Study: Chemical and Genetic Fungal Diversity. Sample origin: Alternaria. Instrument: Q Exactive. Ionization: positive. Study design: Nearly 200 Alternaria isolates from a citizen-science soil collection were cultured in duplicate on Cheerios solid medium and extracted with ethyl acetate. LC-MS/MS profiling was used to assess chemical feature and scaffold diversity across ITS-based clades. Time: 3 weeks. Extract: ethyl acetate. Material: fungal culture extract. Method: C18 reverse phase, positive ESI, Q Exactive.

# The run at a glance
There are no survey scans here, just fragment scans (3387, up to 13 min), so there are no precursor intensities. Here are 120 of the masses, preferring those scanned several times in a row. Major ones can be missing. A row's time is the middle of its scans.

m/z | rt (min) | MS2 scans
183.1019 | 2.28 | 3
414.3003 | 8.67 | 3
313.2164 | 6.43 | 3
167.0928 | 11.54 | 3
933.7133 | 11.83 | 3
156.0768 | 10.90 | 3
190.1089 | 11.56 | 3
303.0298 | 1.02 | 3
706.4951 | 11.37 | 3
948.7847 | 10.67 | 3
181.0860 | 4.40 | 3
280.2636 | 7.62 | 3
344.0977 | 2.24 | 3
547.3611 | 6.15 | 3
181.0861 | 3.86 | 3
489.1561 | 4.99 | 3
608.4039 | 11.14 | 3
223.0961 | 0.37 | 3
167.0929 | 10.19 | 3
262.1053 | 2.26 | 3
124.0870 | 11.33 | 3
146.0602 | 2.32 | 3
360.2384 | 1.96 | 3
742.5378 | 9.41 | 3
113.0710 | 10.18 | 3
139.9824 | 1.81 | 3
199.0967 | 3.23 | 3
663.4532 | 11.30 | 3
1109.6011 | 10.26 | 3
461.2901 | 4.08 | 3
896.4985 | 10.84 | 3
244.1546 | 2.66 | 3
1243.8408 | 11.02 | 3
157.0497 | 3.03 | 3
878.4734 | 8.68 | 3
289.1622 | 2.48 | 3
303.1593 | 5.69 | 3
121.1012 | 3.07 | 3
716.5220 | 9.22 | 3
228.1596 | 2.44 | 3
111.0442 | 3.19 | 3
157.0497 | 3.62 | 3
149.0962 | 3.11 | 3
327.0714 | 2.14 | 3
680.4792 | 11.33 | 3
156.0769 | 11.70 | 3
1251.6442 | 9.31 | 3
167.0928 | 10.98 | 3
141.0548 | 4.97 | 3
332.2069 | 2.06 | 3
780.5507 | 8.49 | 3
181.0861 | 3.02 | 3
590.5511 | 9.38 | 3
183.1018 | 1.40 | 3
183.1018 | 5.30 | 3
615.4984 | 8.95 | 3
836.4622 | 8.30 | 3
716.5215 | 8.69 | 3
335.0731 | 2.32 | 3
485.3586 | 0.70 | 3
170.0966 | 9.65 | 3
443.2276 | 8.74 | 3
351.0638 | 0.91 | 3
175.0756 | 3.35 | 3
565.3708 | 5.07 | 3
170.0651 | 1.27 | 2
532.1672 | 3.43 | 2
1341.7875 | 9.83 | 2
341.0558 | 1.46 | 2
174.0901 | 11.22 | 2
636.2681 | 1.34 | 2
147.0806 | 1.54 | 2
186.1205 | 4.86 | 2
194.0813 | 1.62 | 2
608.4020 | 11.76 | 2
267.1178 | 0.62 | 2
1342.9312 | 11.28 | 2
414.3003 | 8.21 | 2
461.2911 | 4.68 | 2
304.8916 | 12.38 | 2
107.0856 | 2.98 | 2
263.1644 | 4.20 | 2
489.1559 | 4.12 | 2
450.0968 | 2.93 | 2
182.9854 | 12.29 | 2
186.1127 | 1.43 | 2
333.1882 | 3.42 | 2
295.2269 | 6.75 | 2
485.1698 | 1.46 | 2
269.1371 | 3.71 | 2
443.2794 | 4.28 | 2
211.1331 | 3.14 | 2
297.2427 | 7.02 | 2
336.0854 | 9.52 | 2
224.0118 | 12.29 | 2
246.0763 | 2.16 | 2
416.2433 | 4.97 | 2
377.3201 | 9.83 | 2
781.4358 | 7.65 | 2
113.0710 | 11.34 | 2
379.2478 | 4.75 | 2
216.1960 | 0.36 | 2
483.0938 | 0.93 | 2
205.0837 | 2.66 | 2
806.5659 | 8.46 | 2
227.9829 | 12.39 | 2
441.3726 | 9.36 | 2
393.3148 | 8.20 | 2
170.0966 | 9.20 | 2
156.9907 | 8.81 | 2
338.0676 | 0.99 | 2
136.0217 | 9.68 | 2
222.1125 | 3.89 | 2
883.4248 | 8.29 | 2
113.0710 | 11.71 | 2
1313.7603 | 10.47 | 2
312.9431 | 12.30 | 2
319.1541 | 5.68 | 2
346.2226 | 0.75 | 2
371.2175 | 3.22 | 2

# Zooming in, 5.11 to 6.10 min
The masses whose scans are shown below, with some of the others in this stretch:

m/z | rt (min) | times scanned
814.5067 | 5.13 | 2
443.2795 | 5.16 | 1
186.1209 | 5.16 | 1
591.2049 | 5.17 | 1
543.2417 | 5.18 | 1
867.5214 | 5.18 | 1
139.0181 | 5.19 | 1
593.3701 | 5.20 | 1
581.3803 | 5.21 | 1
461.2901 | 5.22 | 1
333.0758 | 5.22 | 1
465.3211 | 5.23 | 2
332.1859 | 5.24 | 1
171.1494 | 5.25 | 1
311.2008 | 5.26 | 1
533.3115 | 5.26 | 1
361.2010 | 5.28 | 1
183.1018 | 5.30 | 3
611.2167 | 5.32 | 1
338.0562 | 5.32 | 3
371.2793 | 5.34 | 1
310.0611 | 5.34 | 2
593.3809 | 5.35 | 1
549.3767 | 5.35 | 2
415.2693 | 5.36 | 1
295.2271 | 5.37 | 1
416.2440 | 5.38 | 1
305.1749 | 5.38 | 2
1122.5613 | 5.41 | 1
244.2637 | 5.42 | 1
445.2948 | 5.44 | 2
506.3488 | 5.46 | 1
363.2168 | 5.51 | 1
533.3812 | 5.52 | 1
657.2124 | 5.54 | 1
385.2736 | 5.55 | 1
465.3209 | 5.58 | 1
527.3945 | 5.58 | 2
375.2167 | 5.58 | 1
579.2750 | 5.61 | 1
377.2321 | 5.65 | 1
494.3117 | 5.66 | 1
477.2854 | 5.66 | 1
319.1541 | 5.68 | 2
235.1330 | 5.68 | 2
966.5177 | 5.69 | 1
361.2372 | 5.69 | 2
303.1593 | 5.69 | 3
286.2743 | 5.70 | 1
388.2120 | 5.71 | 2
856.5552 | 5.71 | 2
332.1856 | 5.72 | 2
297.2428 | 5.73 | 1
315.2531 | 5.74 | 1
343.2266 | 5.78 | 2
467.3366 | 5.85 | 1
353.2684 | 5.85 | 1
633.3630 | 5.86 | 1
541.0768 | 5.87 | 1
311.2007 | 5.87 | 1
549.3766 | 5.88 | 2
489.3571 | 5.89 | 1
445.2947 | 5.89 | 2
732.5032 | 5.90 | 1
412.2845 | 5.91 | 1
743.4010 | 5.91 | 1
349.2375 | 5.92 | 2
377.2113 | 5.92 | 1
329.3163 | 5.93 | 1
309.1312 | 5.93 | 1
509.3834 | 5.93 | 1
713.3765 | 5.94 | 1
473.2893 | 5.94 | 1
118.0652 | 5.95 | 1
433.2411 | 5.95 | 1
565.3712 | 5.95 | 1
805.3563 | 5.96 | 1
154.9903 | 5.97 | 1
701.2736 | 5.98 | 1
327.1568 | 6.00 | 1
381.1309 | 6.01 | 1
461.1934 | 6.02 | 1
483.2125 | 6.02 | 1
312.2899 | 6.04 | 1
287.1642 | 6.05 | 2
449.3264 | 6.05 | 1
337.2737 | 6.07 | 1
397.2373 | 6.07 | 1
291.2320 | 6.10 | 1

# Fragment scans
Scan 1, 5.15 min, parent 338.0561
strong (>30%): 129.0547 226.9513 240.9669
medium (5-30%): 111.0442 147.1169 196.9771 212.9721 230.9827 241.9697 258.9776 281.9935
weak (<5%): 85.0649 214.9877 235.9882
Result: Reads as inorganic or metal-containing ion. This scan alone may not settle the call.

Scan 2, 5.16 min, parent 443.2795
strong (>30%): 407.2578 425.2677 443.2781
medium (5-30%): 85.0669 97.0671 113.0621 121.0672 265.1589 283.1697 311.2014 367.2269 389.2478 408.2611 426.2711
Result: Ion C27H39O5+, likely [M+H]+ of C27H38O5; structure open.
Possible structures for C27H38O5 [M+H]+ (probability): CC1CCC2(OC1)OC1CC3C4CC=C5CC(=O)CCC5(C)C4CC(=O)C3(C)C1(O)C2C, p=13%; none of these, p=87%

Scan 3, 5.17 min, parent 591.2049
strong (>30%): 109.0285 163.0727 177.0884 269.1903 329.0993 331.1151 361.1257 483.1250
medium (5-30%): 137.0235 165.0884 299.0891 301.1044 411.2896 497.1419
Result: Fragments with one fitting formula: 109.0285 C6H5O2+.

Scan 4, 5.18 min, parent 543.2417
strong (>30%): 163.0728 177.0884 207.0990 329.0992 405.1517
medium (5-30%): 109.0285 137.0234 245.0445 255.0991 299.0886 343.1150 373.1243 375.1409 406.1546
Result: Fragments with one fitting formula: 109.0285 C6H5O2+.

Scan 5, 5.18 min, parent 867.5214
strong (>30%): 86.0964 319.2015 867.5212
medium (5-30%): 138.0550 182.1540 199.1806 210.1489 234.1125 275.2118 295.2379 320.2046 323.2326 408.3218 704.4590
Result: Fragments with one fitting formula: 138.0550 C7H8NO2+, 86.0964 C5H12N+. Often a marker: 86.0964 (leucine or isoleucine immonium); isomers are possible.

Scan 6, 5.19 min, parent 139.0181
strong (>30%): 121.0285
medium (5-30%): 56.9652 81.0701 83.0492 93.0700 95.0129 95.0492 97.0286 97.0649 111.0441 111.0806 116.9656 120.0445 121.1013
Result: Reads as calcium adduct ion (CaC4H7N2O+). This scan alone may not settle the call.

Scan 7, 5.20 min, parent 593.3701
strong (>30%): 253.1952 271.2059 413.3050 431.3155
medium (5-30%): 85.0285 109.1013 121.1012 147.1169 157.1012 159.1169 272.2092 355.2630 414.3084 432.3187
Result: Assigned ions: 431.3155 C27H43O4+, 413.3050 C27H41O3+, 271.2059 C19H27O+, 253.1952 C19H25+. [M+H]+ of C33H52O9; a weak lead is CC1C2C(CC3C4CC=C5CC(O)CCC5(C)C4CCC32C)OC12CCC(C)(COC1OC(CO)C(O)C(O)C1O)O2 or something close to it. Likely class: Steroids and steroid derivatives.

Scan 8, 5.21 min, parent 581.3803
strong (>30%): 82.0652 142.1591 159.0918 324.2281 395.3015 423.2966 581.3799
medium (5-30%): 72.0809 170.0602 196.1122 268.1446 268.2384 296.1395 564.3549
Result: Tentative formulas, best first: C32H49N6O4+, score 0.22. Neutral losses: NH3 to 564.3549. Fragments with one fitting formula: 159.0918 C10H11N2+, 142.1591 C9H20N+, 82.0652 C5H8N+, 72.0809 C4H10N+. Often a marker: 159.0918 (tryptophan immonium); isomers are possible.

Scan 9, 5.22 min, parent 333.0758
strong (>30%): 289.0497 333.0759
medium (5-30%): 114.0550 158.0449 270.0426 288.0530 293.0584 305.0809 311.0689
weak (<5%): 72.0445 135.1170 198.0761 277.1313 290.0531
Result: Ion C20H13O5+, likely [M+H]+ of C20H12O5; structure open.

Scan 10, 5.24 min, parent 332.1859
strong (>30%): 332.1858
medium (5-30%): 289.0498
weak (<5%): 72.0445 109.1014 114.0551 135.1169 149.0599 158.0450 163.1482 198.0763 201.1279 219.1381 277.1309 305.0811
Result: Peaks explained: 219.1381 C14H19O2+, 198.0763 C9H12NO4+, 158.0450 C6H8NO4+, 135.1169 C10H15+, 114.0551 C5H8NO2+, 109.1014 C8H13+. Tentative composition C19H26NO4+.

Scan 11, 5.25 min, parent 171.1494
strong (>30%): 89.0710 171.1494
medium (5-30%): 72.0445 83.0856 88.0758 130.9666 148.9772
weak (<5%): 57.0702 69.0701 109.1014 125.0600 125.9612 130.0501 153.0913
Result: Tentatively 3-Cyclohexyl-1,1-dimethylurea, CN(C)C(=O)NC1CCCCC1 (C9H18N2O, [M+H]+).
Possible structures for C9H18N2O [M+H]+ (probability): 3-Cyclohexyl-1,1-dimethylurea, CN(C)C(=O)NC1CCCCC1, p=52%; none of these, p=48%

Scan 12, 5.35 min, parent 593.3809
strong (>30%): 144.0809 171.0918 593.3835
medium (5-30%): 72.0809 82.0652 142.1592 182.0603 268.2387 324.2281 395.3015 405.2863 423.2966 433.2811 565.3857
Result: Tentative composition C33H49N6O4+.

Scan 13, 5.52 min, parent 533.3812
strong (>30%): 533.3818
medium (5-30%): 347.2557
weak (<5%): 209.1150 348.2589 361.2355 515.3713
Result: Ion C30H54NaO6+, likely [M+Na]+ of C30H54O6; structure open. Likely class: Prenol lipids.

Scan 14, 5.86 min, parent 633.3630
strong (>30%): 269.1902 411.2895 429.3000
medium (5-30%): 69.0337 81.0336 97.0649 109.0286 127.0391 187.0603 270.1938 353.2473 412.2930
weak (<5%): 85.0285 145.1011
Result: Ion C35H53O10+, likely [M+H]+ of C35H52O10; structure open. Likely class: Steroids and steroid derivatives.

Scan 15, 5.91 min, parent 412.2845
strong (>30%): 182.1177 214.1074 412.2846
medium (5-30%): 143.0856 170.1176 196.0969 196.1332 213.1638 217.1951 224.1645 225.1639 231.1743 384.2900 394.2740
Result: Composition C26H38NO3+; not identified further. Likely class: Prenol lipids.

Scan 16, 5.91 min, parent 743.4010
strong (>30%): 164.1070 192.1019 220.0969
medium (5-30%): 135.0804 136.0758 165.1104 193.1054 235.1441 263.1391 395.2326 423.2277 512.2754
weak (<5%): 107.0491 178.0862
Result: Tentative composition C42H55N4O8+.

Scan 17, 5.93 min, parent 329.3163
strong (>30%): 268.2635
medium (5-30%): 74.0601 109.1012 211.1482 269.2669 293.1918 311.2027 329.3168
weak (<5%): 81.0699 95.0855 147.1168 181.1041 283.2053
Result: [M+H]+ of C19H40N2O2; a weak lead is N,N-dimethyl-3-(tetradecanoylamino)propan-1-amine oxide, CCCCCCCCCCCCCC(=O)NCCC[N+](C)(C)[O-] or something close to it. Likely class: Fatty Acyls.

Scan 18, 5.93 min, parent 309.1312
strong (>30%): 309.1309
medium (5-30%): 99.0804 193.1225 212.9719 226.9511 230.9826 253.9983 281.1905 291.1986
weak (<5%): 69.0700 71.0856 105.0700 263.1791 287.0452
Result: Tentative composition C14H22NaO6+. This scan alone may not settle the call.

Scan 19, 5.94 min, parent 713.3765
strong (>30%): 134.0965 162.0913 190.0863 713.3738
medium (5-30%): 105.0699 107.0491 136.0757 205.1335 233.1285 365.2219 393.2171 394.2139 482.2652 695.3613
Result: Fragment formulas: 482.2652 C27H36N3O5+, 393.2171 C24H29N2O3+, 365.2219 C23H29N2O2+, 190.0863 C11H12NO2+, 162.0913 C10H12NO+, 134.0965 C9H12N+. Tentative composition C37H53N4O10+. Likely class: Peptidomimetics.

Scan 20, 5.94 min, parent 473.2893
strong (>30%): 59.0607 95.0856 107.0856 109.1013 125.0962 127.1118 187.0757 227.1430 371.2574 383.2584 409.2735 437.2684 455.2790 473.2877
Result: Composition C28H41O6+; not identified further. This scan alone may not settle the call.

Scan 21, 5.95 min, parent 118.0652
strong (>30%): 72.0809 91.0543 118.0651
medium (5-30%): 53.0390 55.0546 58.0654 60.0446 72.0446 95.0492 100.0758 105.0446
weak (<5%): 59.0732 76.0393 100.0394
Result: Tentative composition C8H8N+.

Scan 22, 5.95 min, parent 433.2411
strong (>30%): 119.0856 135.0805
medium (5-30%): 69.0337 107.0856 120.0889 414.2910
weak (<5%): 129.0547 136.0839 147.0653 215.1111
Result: Composition C24H34NO6+; not identified further. The selected precursor is its M+1 isotope peak.

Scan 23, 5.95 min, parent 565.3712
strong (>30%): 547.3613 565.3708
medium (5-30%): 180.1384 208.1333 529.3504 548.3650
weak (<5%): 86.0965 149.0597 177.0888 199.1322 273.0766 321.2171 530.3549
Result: Ion C30H54NaO8+, likely [M+Na]+ of C30H54O8; structure open.

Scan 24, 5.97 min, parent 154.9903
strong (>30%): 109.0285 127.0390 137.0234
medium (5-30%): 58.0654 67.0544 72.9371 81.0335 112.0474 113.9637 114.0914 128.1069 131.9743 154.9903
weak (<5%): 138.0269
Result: Reads as iron adduct ion (FeC4H7N2O+). This scan alone may not settle the call.

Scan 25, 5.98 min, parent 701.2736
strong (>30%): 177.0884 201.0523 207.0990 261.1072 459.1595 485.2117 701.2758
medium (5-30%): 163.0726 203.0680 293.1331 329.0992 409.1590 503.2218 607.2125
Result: Tentative formulas, best first: C42H36F3N4O3+, score 0.49.

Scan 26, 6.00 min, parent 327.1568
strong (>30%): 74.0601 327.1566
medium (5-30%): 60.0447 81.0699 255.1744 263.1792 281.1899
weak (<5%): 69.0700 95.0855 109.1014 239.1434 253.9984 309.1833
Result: Assigned ions: 95.0855 C7H11+, 81.0699 C6H9+, 69.0700 C5H9+. Ion C18H24NaO4+, likely [M+Na]+ of C18H24O4; structure open. Much of the strong signal is not assigned to this ion.

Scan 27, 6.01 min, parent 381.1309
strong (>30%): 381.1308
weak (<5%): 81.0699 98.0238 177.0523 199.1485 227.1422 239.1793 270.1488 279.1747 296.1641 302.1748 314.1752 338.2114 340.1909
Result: Fragment formulas: 199.1485 C15H19+, 177.0523 C8H10NaO3+, 81.0699 C6H9+. Tentative composition C20H22NaO6+.

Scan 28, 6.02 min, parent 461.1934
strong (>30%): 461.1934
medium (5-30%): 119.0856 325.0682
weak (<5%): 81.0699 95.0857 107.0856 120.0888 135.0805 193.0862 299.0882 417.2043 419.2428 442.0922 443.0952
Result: Ion C26H30NaO6+, likely [M+Na]+ of C26H30O6; structure open. This scan alone may not settle the call.

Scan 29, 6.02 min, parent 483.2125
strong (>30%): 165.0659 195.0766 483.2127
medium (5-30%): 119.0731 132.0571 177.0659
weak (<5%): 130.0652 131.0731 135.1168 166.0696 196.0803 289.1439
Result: Tentative composition C26H31N2O7+.

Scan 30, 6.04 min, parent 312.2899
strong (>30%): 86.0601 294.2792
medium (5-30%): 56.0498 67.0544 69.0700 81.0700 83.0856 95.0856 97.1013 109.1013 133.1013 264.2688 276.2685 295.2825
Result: A weak lead: SPB 19:2;O2, C19H37NO2, [M+H]+.

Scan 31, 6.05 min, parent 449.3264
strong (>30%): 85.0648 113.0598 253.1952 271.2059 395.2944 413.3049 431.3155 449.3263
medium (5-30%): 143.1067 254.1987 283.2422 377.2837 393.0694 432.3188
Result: Fragments: 431.3155 C27H43O4+, 85.0648 C5H9O+. Tentative composition C27H45O5+.

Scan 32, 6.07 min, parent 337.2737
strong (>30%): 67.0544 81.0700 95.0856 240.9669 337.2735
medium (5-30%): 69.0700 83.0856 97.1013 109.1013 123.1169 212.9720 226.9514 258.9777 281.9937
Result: Composition C21H37O3+; not identified further.

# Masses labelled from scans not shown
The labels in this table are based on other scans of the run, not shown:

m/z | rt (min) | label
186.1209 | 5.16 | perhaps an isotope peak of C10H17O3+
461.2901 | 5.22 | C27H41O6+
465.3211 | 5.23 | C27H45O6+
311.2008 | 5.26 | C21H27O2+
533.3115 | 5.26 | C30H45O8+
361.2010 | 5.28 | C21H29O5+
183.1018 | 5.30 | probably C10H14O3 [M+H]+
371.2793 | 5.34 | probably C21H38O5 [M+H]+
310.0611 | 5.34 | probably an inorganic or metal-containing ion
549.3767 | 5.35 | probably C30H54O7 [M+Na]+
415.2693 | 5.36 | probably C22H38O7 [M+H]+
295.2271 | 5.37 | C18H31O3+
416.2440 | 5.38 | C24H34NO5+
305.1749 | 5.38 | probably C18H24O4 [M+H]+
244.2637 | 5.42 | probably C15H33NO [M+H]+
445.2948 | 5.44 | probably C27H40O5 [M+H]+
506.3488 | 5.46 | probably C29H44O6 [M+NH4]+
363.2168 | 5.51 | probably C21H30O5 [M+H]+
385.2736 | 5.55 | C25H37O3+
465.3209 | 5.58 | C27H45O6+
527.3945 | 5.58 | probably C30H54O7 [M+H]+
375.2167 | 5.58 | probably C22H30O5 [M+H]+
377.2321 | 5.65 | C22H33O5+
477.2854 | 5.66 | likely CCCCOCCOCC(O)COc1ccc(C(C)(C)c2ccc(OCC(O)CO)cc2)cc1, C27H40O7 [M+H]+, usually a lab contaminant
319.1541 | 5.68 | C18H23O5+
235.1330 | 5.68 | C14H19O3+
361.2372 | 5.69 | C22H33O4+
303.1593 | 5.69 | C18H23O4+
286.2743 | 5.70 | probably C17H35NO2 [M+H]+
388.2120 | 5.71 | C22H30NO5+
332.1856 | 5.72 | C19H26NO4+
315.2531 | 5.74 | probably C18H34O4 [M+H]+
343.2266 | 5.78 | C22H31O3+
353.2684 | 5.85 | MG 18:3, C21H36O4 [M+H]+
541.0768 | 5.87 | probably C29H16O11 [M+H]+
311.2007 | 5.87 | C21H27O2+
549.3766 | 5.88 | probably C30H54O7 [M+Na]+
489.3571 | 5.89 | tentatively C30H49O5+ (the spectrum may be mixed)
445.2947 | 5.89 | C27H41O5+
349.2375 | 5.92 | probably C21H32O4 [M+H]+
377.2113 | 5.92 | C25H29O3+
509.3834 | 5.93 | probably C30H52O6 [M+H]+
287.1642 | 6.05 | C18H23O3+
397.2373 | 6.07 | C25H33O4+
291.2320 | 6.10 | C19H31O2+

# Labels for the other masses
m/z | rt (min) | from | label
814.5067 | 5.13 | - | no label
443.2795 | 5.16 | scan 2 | probably C27H38O5 [M+H]+
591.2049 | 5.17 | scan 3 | no label
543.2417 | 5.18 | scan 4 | no label
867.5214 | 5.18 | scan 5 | no label
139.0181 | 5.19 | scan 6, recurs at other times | probably a calcium adduct ion (perhaps background, or a peak's tail)
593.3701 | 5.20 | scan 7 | tentatively CC1C2C(CC3C4CC=C5CC(O)CCC5(C)C4CCC32C)OC12CCC(C)(COC1OC(CO)C(O)C(O)C1O)O2 or an isomer, C33H52O9 [M+H]+
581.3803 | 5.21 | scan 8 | no label
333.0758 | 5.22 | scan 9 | probably C20H12O5 [M+H]+
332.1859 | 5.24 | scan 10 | tentatively C19H26NO4+
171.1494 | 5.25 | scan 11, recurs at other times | tentatively 3-Cyclohexyl-1,1-dimethylurea, C9H18N2O [M+H]+ (perhaps background, or a peak's tail)
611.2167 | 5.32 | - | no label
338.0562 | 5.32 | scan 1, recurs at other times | probably an inorganic or metal-containing ion (perhaps background, or a peak's tail)
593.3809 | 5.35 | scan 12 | tentatively C33H49N6O4+
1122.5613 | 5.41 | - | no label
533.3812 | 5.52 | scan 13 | probably C30H54O6 [M+Na]+
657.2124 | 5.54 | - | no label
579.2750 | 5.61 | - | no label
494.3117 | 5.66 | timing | probably [M+NH4]+ of the molecule that gives 477.2854 (C27H40O7), usually a lab contaminant
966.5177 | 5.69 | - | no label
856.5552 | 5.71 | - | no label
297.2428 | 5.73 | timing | probably [M+H-H2O]+ of the molecule that gives 315.2531 (C18H34O4)
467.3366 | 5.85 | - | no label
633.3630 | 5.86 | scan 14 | probably C35H52O10 [M+H]+
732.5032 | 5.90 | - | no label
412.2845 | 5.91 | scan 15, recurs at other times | C26H38NO3+ (perhaps background, or a peak's tail)
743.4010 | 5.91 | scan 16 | tentatively C42H55N4O8+
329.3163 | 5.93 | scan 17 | tentatively N,N-dimethyl-3-(tetradecanoylamino)propan-1-amine oxide or an isomer, C19H40N2O2 [M+H]+, usually a lab contaminant
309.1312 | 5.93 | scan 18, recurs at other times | tentatively C14H22NaO6+ (perhaps background, or a peak's tail)
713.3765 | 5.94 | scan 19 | tentatively C37H53N4O10+
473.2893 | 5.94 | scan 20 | probably C28H41O6+
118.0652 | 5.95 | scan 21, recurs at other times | tentatively C8H8N+ (perhaps background, or a peak's tail)
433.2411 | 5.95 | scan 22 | perhaps an isotope peak of C24H34NO6+
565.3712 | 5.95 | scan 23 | probably C30H54O8 [M+Na]+
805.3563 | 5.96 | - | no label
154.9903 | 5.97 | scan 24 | probably an iron adduct ion
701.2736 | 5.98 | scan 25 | no label
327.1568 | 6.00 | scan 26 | probably C18H24O4 [M+Na]+ (the spectrum may be mixed)
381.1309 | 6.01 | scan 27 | tentatively C20H22NaO6+
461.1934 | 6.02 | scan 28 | probably C26H30O6 [M+Na]+
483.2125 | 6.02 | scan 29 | tentatively C26H31N2O7+
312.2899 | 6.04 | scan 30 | tentatively SPB 19:2;O2, C19H37NO2 [M+H]+
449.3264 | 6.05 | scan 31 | tentatively C27H45O5+
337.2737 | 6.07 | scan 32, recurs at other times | C21H37O3+ (perhaps background, or a peak's tail)

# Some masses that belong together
- At 5.66 min, 2 masses probably come from one molecule, likely CCCCOCCOCC(O)COc1ccc(C(C)(C)c2ccc(OCC(O)CO)cc2)cc1 (C27H40O7), usually a lab contaminant: 477.2854 [M+H]+ and 494.3117 [M+NH4]+.
- At 5.74 min, 2 masses probably come from one molecule, C18H34O4: 315.2531 [M+H]+ and 297.2428 [M+H-H2O]+.